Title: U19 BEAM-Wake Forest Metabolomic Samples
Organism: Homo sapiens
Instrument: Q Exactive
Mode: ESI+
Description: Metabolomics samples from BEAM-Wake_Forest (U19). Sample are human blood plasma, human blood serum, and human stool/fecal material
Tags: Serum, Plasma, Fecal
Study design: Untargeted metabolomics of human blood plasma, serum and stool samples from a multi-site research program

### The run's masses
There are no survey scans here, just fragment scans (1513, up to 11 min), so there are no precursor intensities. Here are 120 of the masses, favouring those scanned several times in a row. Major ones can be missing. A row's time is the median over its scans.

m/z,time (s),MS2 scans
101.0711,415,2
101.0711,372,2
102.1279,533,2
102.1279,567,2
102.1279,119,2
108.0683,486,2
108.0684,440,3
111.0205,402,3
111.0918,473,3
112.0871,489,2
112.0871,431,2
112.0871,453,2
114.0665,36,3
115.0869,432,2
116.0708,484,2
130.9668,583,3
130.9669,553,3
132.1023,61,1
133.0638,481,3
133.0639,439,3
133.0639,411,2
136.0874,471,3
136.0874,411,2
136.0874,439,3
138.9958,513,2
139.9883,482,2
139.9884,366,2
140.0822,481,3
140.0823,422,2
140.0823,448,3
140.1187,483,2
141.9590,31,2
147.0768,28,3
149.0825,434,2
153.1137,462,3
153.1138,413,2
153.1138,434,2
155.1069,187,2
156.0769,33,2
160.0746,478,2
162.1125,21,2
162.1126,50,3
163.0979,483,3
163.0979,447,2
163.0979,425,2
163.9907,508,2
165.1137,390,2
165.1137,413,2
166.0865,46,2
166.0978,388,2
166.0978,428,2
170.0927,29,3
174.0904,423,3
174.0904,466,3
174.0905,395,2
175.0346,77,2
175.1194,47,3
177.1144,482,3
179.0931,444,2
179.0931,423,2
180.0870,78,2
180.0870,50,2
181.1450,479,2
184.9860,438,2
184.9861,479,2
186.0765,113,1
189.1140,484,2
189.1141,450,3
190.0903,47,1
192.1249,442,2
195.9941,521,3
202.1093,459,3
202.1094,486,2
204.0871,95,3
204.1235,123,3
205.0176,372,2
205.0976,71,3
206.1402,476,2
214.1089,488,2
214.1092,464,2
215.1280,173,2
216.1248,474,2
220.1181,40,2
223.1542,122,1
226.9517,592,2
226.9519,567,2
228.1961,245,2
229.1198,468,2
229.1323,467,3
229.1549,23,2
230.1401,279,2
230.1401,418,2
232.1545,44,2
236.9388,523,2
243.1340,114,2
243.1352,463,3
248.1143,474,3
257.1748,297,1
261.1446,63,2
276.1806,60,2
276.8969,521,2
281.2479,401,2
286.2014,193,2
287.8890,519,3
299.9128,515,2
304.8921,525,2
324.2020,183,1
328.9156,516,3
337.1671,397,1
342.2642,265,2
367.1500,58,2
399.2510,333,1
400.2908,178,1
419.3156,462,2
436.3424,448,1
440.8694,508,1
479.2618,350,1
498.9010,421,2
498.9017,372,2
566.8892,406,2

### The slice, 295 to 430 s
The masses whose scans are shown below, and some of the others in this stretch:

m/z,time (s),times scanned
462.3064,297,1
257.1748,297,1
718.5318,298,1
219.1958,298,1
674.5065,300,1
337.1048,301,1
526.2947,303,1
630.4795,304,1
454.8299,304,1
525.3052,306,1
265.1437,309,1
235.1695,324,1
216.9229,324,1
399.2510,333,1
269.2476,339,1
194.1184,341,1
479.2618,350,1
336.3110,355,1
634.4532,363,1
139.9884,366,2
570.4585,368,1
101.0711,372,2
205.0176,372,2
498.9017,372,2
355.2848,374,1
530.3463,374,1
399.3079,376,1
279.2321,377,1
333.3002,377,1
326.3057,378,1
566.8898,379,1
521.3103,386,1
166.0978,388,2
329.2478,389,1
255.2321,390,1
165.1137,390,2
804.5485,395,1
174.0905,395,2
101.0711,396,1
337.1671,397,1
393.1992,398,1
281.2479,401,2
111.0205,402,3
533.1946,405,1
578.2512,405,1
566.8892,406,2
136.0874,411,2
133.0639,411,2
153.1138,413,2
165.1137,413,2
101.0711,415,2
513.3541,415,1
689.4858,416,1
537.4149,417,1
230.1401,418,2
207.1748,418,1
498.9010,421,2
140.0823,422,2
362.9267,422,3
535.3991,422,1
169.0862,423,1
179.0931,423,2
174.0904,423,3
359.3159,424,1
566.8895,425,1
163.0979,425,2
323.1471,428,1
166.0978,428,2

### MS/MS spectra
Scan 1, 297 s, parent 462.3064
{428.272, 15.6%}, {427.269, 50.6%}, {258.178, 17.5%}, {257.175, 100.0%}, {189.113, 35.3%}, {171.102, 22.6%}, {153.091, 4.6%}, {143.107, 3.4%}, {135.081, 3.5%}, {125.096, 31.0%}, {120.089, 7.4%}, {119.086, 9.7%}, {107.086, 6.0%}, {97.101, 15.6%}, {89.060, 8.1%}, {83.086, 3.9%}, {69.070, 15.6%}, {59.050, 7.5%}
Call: Likely formula C23H40O8 ([M+NH4]+, ion C23H44NO8+). Confidence 0.95.
Peaks: 59.050 C3H7O+; 69.070 C5H9+; 89.060 C4H9O2+; 97.101 C7H13+; 107.086 C8H11+; 119.086 C9H11+; 125.096 C8H13O+; 153.091 C9H13O2+; 171.102 C9H15O3+; 189.113 C9H17O4+; 257.175 C14H25O4+; 427.269 C23H39O7+
Chance of each structure for C23H40O8 [M+NH4]+: CC(C)(COC(=O)CCCCCCCC(=O)O)COC(=O)CCCCCCCC(=O)O (in silico) 13%; O=C(O)CCCCCCCC(=O)OCCCCCOC(=O)CCCCCCCC(=O)O (in silico) 3%; not listed 84%

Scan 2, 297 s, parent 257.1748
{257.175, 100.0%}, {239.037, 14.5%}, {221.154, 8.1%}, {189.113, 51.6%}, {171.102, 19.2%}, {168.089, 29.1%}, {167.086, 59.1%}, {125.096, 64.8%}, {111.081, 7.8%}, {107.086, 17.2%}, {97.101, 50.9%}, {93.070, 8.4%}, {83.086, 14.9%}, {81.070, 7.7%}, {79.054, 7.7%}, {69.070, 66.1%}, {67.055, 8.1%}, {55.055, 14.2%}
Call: Ion formula C14H25O4+; adduct and structure open. Possibly formed in the source. Confidence 0.99.
Peaks: 55.055 C4H7+; 67.055 C5H7+; 69.070 C5H9+; 79.054 C6H7+; 81.070 C6H9+; 83.086 C6H11+; 93.070 C7H9+; 97.101 C7H13+; 107.086 C8H11+; 111.081 C7H11O+; 125.096 C8H13O+; 171.102 C9H15O3+; 189.113 C9H17O4+; 221.154 C14H21O2+; 257.175 C14H25O4+ precursor

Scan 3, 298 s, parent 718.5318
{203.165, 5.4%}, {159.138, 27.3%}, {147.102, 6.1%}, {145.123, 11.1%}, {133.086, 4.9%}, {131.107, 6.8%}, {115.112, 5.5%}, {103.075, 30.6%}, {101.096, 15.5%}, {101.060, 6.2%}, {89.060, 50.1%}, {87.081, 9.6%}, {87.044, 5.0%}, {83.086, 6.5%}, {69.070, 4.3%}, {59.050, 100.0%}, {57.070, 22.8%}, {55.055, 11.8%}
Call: Likely formula C35H72O13 ([M+NH4]+, ion C35H76NO13+). Confidence 0.96. Likely class: Organooxygen compounds.
Peaks: 55.055 C4H7+; 57.070 C4H9+; 59.050 C3H7O+; 69.070 C5H9+; 83.086 C6H11+; 87.044 C4H7O2+; 87.081 C5H11O+; 89.060 C4H9O2+; 101.060 C5H9O2+; 101.096 C6H13O+; 103.075 C5H11O2+; 115.112 C7H15O+; 131.107 C7H15O2+; 133.086 C6H13O3+; 145.123 C8H17O2+; 147.102 C7H15O3+; 159.138 C9H19O2+; 203.165 C11H23O3+

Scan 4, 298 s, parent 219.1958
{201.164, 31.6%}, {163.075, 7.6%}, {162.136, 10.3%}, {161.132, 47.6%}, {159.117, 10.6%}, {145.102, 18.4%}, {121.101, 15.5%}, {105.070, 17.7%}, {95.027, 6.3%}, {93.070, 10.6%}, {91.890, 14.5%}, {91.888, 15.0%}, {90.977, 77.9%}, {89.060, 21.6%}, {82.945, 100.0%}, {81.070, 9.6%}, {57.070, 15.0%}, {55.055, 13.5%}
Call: Ion formula C12H27O3+; adduct and structure open. A better scan would help confirm this. Some main peaks are unassigned, so the spectrum may be mixed.

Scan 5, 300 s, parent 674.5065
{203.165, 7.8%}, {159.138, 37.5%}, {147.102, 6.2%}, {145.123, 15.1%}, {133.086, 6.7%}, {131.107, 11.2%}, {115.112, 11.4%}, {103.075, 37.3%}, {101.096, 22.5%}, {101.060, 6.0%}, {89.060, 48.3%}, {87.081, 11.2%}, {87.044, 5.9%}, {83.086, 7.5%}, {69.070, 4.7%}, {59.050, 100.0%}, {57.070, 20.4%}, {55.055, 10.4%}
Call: Likely formula C33H68O12 ([M+NH4]+, ion C33H72NO12+). Confidence 0.92. Likely class: Organooxygen compounds.
Peaks: 55.055 C4H7+; 57.070 C4H9+; 59.050 C3H7O+; 69.070 C5H9+; 83.086 C6H11+; 87.044 C4H7O2+; 87.081 C5H11O+; 89.060 C4H9O2+; 101.060 C5H9O2+; 101.096 C6H13O+; 103.075 C5H11O2+; 115.112 C7H15O+; 131.107 C7H15O2+; 133.086 C6H13O3+; 145.123 C8H17O2+; 147.102 C7H15O3+; 159.138 C9H19O2+; 203.165 C11H23O3+

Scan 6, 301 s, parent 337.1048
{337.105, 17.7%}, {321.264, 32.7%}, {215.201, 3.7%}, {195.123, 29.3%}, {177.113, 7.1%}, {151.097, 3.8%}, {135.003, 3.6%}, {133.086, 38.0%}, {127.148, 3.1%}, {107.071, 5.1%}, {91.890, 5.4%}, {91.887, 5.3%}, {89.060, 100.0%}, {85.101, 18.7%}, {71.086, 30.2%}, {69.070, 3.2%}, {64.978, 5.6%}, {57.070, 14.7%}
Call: Ion formula C18H18NaO5+; adduct and structure open. This ion alone may not settle the call. Confidence 0.90.
Peaks: 57.070 C4H9+; 71.086 C5H11+; 85.101 C6H13+; 107.071 C4H11O3+; 337.105 C18H18NaO5+ precursor

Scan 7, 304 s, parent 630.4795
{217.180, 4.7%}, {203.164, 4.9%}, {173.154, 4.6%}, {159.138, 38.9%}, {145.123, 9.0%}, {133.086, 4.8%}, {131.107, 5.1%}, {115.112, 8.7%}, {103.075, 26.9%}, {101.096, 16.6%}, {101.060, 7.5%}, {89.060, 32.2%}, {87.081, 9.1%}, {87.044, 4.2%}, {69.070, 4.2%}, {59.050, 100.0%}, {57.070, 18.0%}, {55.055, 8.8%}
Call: Likely formula C31H64O11 ([M+NH4]+, ion C31H68NO11+). Confidence 0.96. Likely class: Organooxygen compounds.
Peaks: 55.055 C4H7+; 57.070 C4H9+; 59.050 C3H7O+; 69.070 C5H9+; 87.044 C4H7O2+; 87.081 C5H11O+; 89.060 C4H9O2+; 101.060 C5H9O2+; 101.096 C6H13O+; 103.075 C5H11O2+; 115.112 C7H15O+; 131.107 C7H15O2+; 133.086 C6H13O3+; 145.123 C8H17O2+; 159.138 C9H19O2+; 173.154 C10H21O2+; 203.164 C11H23O3+; 217.180 C12H25O3+

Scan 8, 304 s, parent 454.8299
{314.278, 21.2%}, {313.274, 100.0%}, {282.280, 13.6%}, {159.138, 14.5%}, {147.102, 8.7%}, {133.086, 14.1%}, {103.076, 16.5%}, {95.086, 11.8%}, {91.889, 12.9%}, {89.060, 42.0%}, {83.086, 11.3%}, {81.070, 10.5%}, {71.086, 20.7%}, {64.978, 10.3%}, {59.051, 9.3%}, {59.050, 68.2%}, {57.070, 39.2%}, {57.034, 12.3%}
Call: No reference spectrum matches. No confident formula. By mass alone: 159.138 C9H19O2+, 147.102 C7H15O3+, 133.086 C6H13O3+, 103.076 C5H11O2+, 95.086 C7H11+, 89.060 C4H9O2+, 83.086 C6H11+, 81.070 C6H9+, 71.086 C5H11+, 59.050 C3H7O+, 57.070 C4H9+, 57.034 C3H5O+.

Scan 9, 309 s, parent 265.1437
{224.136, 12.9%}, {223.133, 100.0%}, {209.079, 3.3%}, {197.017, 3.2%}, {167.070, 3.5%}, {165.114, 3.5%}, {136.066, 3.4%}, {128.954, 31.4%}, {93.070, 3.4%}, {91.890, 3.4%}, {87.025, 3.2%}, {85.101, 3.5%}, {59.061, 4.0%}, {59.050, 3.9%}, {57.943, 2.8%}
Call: Ion formula C15H21O4+; adduct and structure open. Confidence 0.98.
Peaks: 223.133 C13H19O3+

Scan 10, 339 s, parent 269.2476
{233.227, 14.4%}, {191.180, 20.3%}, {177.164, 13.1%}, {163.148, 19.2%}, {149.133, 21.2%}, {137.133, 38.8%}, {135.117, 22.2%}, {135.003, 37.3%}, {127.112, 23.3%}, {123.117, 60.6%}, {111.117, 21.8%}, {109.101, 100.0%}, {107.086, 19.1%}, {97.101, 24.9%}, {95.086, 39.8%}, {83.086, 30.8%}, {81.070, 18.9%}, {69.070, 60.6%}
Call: Likely formula C17H32O2 ([M+H]+, ion C17H33O2+). Confidence 0.85.
Peaks: 69.070 C5H9+; 81.070 C6H9+; 83.086 C6H11+; 95.086 C7H11+; 97.101 C7H13+; 107.086 C8H11+; 109.101 C8H13+; 111.117 C8H15+; 123.117 C9H15+; 127.112 C8H15O+; 135.117 C10H15+; 137.133 C10H17+; 191.180 C14H23+; 233.227 C17H29+
Chance of each structure for C17H32O2 [M+H]+: CC(O)CC1C(C)(O)CCC2C(C)(C)CCCC21C 16%; not listed 84%

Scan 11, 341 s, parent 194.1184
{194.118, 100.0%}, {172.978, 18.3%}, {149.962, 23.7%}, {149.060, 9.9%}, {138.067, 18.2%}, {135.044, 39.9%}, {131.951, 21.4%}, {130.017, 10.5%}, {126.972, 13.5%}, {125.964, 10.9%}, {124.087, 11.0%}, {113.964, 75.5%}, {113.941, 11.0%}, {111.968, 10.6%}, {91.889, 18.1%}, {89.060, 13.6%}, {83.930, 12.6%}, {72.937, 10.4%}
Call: Ion formula probably C11H16NO2+. This spectrum alone may not be enough to confirm it. Some main peaks are unassigned, so the spectrum may be mixed.

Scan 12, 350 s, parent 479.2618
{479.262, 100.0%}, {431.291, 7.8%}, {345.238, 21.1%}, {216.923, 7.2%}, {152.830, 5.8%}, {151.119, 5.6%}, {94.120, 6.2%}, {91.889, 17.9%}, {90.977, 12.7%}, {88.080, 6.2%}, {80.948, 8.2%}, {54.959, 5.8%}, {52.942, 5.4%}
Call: Ion formula C24H40NaO8+; adduct and structure open. This ion alone may not settle the call.

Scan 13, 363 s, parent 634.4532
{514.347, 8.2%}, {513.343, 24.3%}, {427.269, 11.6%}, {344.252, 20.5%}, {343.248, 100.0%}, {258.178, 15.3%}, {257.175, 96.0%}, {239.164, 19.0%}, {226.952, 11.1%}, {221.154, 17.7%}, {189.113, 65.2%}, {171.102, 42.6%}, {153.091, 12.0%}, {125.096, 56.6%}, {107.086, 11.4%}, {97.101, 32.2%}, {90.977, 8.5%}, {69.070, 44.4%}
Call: Likely formula C33H60O10 ([M+NH4]+, ion C33H64NO10+). Confidence 0.94.
Peaks: 69.070 C5H9+; 97.101 C7H13+; 107.086 C8H11+; 125.096 C8H13O+; 153.091 C9H13O2+; 171.102 C9H15O3+; 189.113 C9H17O4+; 221.154 C14H21O2+; 239.164 C14H23O3+; 257.175 C14H25O4+; 343.248 C19H35O5+

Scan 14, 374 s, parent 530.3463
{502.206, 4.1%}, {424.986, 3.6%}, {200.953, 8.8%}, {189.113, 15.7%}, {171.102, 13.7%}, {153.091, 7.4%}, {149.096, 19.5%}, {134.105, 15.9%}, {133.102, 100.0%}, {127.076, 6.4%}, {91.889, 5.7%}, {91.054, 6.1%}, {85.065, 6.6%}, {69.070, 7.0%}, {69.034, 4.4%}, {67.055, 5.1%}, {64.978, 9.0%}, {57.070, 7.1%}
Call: Ion formula probably C31H48NO6+. Confidence 0.64.
Peaks: 57.070 C4H9+; 67.055 C5H7+; 69.034 C4H5O+; 69.070 C5H9+; 85.065 C5H9O+; 91.054 C7H7+; 127.076 C7H11O2+; 133.102 C10H13+; 149.096 C10H13O+; 153.091 C9H13O2+; 171.102 C9H15O3+; 189.113 C9H17O4+

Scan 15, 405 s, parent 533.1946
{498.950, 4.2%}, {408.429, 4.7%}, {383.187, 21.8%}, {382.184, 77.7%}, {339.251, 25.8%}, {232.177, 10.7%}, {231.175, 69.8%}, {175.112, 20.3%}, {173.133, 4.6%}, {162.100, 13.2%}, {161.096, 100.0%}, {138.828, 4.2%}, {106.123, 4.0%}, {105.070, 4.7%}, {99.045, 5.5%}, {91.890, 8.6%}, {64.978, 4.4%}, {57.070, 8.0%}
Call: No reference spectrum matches. No confident formula. By mass alone: 99.045 C5H7O2+, 57.070 C4H9+.

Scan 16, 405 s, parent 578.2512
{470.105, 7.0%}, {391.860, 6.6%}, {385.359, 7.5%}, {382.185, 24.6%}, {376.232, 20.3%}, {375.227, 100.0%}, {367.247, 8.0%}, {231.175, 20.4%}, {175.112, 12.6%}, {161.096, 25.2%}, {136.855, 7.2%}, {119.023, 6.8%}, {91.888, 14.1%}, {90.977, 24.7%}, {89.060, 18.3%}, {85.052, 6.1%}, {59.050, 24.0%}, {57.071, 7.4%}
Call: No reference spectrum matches. No confident formula. By mass alone: 89.060 C4H9O2+, 59.050 C3H7O+.

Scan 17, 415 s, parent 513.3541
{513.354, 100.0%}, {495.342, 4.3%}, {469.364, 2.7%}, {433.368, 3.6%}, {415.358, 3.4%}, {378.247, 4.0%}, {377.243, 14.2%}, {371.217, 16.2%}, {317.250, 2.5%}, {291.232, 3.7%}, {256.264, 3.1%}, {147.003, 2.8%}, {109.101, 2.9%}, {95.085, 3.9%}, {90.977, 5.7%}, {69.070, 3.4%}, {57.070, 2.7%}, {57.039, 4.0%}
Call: Ion formula probably C27H49N2O7+. A better scan would help confirm this.

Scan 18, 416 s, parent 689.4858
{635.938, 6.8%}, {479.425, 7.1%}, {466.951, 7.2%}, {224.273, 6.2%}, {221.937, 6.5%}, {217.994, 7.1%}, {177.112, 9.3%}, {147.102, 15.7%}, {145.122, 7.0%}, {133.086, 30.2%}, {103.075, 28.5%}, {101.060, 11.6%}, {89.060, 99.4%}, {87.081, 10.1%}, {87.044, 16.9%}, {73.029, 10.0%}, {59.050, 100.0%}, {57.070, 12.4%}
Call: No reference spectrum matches. Candidate ion formulas, none certain: C37H69O11+, score 0.11. By mass alone: 147.102 C7H15O3+, 133.086 C6H13O3+, 103.075 C5H11O2+, 101.060 C5H9O2+, 89.060 C4H9O2+, 87.081 C5H11O+, 87.044 C4H7O2+, 73.029 C3H5O2+, 59.050 C3H7O+, 57.070 C4H9+.

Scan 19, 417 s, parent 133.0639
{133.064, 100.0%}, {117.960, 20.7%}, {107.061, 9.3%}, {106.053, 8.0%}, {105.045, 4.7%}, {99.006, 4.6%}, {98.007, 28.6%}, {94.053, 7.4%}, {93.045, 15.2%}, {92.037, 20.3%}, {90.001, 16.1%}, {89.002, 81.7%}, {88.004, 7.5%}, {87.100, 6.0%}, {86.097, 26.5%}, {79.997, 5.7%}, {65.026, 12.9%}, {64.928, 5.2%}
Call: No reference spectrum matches. No confident formula. By mass alone: 105.045 C6H5N2+, 93.045 C5H5N2+, 86.097 C5H12N+.

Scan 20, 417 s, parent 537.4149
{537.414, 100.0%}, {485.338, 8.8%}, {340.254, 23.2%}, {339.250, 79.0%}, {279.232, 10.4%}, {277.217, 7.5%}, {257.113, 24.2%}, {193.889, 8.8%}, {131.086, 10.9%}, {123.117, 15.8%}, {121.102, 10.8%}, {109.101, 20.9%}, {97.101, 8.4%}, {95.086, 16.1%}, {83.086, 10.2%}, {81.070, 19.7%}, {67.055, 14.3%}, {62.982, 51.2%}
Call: Ion formula probably C32H57O6+. This ion alone may not settle the call.

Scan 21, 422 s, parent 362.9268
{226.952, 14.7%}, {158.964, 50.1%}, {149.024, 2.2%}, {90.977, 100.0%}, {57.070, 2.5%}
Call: Reads as salt cluster ion. Confidence 0.94.

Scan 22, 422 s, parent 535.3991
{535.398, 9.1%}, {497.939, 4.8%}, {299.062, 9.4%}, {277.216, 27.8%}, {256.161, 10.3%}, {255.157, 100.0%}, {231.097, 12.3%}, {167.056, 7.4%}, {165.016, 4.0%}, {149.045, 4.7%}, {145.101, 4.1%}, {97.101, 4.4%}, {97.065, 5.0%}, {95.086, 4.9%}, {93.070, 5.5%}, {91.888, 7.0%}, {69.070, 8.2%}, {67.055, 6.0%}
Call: Ion formula probably C32H55O6+. This ion alone may not settle the call.

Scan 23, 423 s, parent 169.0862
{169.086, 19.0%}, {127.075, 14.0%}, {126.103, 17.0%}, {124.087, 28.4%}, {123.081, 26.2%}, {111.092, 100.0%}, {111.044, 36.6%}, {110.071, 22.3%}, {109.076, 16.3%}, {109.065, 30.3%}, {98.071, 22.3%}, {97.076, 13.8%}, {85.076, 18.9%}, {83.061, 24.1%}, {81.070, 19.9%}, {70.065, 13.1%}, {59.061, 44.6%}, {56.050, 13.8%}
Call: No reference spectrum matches. No confident formula. Neutral losses: C2H2O to 127.075, CH2O2 to 123.081, C2H4O2 to 109.065. By mass alone: 127.075 C7H11O2+, 124.087 C6H10N3+, 123.081 C8H11O+, 111.092 C6H11N2+, 111.044 C6H7O2+, 110.071 C5H8N3+, 109.076 C6H9N2+, 109.065 C7H9O+, 98.071 C4H8N3+, 97.076 C5H9N2+, 81.070 C6H9+, 59.061 C2H7N2+.

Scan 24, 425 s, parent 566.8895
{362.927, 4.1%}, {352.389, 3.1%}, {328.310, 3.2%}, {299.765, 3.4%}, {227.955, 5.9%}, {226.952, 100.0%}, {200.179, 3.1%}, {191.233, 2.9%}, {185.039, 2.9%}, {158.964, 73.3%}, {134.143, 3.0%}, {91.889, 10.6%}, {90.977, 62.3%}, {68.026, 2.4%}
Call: Reads as salt cluster ion. Confidence 0.80.

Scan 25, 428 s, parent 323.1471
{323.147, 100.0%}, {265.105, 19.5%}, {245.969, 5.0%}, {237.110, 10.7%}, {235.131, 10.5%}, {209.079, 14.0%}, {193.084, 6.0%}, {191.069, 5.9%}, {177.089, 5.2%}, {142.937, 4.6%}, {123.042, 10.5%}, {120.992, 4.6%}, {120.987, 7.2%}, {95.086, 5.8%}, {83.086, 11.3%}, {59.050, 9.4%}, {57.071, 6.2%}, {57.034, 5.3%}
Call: Ion formula probably C15H24NaO6+. A better scan would help confirm this. Confidence 0.81.
Peaks: 57.034 C3H5O+; 57.071 C4H9+; 59.050 C3H7O+; 83.086 C6H11+; 95.086 C7H11+; 123.042 C5H8NaO2+; 177.089 C9H14NaO2+; 191.069 C9H12NaO3+; 193.084 C9H14NaO3+; 209.079 C9H14NaO4+; 235.131 C12H20NaO3+; 237.110 C11H18NaO4+; 265.105 C12H18NaO5+; 323.147 C15H24NaO6+ precursor

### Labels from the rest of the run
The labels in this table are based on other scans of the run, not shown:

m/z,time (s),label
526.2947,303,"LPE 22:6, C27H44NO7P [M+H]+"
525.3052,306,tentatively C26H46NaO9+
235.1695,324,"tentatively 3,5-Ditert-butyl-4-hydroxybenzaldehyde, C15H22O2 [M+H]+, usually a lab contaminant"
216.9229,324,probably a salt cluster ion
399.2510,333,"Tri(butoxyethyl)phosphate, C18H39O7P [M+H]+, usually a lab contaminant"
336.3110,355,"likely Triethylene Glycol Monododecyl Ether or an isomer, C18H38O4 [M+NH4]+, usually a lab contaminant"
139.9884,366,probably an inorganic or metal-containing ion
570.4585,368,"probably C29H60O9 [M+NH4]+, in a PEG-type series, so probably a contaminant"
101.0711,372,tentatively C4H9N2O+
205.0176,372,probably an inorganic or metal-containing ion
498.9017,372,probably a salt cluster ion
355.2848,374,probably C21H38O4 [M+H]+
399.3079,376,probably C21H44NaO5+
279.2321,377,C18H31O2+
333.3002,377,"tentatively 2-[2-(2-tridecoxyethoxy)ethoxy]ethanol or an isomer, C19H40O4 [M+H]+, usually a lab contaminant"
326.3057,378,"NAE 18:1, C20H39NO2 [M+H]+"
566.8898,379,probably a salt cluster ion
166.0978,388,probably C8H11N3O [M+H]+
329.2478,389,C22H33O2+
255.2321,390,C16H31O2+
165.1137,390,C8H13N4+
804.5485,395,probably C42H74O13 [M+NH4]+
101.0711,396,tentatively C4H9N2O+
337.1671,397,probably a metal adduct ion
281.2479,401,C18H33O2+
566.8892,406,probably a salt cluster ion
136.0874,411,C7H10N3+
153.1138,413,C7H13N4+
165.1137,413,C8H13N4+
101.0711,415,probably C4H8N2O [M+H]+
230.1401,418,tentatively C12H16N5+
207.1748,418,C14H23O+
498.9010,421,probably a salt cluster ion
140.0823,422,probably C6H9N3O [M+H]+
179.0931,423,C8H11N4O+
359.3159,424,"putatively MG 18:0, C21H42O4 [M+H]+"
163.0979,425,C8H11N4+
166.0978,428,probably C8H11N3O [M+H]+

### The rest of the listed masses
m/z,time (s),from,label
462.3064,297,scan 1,probably C23H40O8 [M+NH4]+
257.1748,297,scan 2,C14H25O4+
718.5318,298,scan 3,probably C35H72O13 [M+NH4]+
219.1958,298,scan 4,probably C12H27O3+ (the spectrum may be mixed)
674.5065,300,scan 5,probably C33H68O12 [M+NH4]+
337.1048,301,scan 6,probably C18H18NaO5+
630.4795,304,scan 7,probably C31H64O11 [M+NH4]+
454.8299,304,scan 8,unlabelled
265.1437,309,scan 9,C15H21O4+
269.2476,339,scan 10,probably C17H32O2 [M+H]+
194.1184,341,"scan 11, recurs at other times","tentatively C11H16NO2+ (the spectrum may be mixed) (perhaps background, or a peak's tail)"
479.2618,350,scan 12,probably C24H40NaO8+
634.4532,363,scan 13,probably C33H60O10 [M+NH4]+
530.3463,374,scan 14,tentatively C31H48NO6+
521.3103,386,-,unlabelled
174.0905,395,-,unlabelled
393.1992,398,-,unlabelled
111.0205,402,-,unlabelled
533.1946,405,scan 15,unlabelled
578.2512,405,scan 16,unlabelled
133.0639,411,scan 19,unlabelled
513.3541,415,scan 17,tentatively C27H49N2O7+
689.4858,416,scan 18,unlabelled
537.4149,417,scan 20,tentatively C32H57O6+
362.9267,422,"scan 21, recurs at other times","probably a salt cluster ion (perhaps background, or a peak's tail)"
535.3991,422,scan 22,tentatively C32H55O6+
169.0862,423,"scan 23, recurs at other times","unlabelled (perhaps background, or a peak's tail)"
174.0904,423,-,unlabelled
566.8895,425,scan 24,probably a salt cluster ion
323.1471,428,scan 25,tentatively C15H24NaO6+